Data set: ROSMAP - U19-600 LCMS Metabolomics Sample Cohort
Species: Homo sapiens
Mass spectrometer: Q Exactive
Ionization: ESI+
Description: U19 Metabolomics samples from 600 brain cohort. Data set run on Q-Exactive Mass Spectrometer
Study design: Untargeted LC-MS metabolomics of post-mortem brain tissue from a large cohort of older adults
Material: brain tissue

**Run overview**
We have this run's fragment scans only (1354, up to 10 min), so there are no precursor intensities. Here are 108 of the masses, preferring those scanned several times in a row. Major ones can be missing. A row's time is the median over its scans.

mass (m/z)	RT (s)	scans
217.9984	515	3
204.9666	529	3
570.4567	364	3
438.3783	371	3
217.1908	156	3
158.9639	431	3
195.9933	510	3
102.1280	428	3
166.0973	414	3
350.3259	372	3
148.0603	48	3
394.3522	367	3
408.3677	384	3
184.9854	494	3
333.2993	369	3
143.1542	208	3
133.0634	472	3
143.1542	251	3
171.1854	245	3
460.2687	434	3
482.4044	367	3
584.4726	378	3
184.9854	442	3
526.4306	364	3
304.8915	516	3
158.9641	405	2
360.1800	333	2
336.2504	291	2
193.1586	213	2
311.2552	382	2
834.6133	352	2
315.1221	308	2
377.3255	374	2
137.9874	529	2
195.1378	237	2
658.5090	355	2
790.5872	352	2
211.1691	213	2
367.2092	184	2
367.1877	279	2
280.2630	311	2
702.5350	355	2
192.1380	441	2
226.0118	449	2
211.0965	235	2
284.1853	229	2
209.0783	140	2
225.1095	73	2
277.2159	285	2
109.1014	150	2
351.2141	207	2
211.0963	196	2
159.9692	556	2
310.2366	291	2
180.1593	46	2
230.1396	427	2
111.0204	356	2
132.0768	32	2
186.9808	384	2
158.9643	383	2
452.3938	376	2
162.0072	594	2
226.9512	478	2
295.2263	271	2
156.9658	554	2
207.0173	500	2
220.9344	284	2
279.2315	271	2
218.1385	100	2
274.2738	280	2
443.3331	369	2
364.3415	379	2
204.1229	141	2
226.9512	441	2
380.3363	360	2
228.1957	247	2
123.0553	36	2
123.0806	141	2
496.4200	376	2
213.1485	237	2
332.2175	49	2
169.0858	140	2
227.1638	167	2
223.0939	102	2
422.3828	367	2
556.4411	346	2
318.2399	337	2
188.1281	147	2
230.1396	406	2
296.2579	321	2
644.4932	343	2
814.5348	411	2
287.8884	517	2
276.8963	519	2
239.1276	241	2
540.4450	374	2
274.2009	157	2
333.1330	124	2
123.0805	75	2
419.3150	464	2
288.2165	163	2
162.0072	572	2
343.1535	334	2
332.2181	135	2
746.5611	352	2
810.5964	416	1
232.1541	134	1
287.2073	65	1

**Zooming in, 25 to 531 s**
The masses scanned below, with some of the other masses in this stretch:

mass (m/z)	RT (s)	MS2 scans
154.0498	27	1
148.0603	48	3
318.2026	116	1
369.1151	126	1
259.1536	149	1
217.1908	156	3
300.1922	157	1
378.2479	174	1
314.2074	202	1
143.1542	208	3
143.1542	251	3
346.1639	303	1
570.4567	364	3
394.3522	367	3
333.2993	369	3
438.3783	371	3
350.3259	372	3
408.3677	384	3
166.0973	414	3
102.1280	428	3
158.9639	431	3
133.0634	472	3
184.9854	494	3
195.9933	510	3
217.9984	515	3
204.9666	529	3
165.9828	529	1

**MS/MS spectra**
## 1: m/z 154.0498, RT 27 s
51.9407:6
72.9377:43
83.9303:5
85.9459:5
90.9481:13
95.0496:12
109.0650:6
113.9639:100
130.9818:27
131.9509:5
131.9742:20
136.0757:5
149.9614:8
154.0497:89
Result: Ion formula probably C7H8NO3+. Some main peaks are unassigned, so the spectrum may be mixed.

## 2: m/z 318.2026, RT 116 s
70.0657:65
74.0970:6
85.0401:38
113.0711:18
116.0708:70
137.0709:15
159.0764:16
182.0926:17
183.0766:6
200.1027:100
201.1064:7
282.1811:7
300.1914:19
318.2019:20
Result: Ion formula probably C14H28N3O5+.
Annotated peaks: 70.0657: C4H8N+; 74.0970: C4H12N+; 85.0401: C3H5N2O+; 113.0711: C5H9N2O+; 116.0708: C5H10NO2+; 137.0709: C7H9N2O+; 159.0764: C6H11N2O3+; 200.1027: C8H14N3O3+; 282.1811: C14H24N3O3+ loss of 2 H2O; 300.1914: C14H26N3O4+ loss of H2O; 318.2019: C14H28N3O5+ precursor

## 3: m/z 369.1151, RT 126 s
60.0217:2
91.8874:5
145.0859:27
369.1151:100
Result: Ion formula probably C15H22NaO9+. May be an in-source fragment.
Annotated peaks: 145.0859: C7H13O3+; 369.1151: C15H22NaO9+ precursor

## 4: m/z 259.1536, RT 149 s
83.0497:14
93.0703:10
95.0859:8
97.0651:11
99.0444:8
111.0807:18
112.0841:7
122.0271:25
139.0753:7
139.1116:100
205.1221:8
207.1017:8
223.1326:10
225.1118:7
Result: C13H23O5+; most likely C13H22O5 as [M+H]+. No structure assigned.
Annotated peaks: 83.0497: C5H7O+; 93.0703: C7H9+; 95.0859: C7H11+; 97.0651: C6H9O+; 99.0444: C5H7O2+; 111.0807: C7H11O+; 139.0753: C8H11O2+; 139.1116: C9H15O+; 205.1221: C13H17O2+ loss of 3 H2O; 207.1017: C12H15O3+; 223.1326: C13H19O3+ loss of 2 H2O; 225.1118: C12H17O4+

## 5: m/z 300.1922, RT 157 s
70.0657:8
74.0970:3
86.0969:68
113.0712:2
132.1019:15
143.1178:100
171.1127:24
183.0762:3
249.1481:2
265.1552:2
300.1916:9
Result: Ion formula probably C14H26N3O4+. A better scan would help confirm this.
Annotated peaks: 70.0657: C4H8N+; 86.0969: C5H12N+; 132.1019: C6H14NO2+; 143.1178: C7H15N2O+; 171.1127: C8H15N2O2+; 300.1916: C14H26N3O4+ precursor

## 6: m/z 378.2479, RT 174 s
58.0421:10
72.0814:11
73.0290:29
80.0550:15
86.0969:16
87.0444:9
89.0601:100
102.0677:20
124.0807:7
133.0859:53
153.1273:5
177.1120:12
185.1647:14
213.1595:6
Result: Ranked ion formulas (unconfirmed): C18H36NO7+, score 0.57. Under C18H36NO7+: assigned product ions: 177.1120 C8H17O4+, 153.1273 C10H17O+, 133.0859 C6H13O3+, 89.0601 C4H9O2+, 87.0444 C4H7O2+, 73.0290 C3H5O2+. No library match.

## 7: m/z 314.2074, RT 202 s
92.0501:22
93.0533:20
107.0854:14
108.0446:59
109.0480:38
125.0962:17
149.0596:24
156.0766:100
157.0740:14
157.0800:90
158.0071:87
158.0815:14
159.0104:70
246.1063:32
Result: Small ions: 156.0766 C6H10N3O2+, 125.0962 C8H13O+, 108.0446 C6H6NO+, 107.0854 C8H11+, 92.0501 C6H6N+. No formula scored well. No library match.

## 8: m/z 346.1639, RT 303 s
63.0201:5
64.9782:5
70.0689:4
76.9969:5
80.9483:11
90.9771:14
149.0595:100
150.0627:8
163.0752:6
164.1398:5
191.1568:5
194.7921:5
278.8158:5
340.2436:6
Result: Ranked ion formulas (unconfirmed): C19H24NO5+, score 0.09. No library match.

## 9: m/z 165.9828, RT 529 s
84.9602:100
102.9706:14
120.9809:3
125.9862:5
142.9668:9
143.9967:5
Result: Reads as inorganic or metal-containing ion.

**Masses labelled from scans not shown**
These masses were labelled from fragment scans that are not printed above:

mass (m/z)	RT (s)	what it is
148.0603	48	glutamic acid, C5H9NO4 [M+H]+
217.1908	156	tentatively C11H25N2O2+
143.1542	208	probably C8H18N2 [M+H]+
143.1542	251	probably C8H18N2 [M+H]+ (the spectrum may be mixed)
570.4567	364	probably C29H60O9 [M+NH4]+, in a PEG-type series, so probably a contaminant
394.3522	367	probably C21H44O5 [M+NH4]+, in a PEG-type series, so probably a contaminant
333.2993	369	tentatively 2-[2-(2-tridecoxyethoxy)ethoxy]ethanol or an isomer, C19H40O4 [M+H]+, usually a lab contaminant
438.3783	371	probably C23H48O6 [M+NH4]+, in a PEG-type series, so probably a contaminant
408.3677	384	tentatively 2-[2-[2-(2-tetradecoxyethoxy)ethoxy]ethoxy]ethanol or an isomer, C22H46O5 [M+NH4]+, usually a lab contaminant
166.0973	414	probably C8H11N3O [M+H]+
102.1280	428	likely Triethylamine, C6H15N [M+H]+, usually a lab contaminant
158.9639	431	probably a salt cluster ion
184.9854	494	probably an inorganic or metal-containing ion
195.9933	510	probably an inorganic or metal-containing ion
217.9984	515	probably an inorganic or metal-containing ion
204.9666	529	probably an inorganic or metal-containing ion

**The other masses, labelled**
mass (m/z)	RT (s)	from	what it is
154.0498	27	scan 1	tentatively C7H8NO3+ (the spectrum may be mixed)
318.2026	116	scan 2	tentatively C14H28N3O5+
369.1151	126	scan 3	tentatively C15H22NaO9+
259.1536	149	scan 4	probably C13H22O5 [M+H]+
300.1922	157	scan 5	tentatively C14H26N3O4+
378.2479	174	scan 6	unlabelled
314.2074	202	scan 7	unlabelled
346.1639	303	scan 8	unlabelled
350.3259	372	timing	probably [M+NH4]+ of the molecule that gives 333.2993 (tentatively 2-[2-(2-tridecoxyethoxy)ethoxy]ethanol or an isomer), usually a lab contaminant
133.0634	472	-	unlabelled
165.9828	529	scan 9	probably an inorganic or metal-containing ion

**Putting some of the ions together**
- At 369 s, 2 masses probably come from one molecule, tentatively 2-[2-(2-tridecoxyethoxy)ethoxy]ethanol or an isomer (C19H40O4), usually a lab contaminant: 333.2993 [M+H]+ and 350.3259 [M+NH4]+.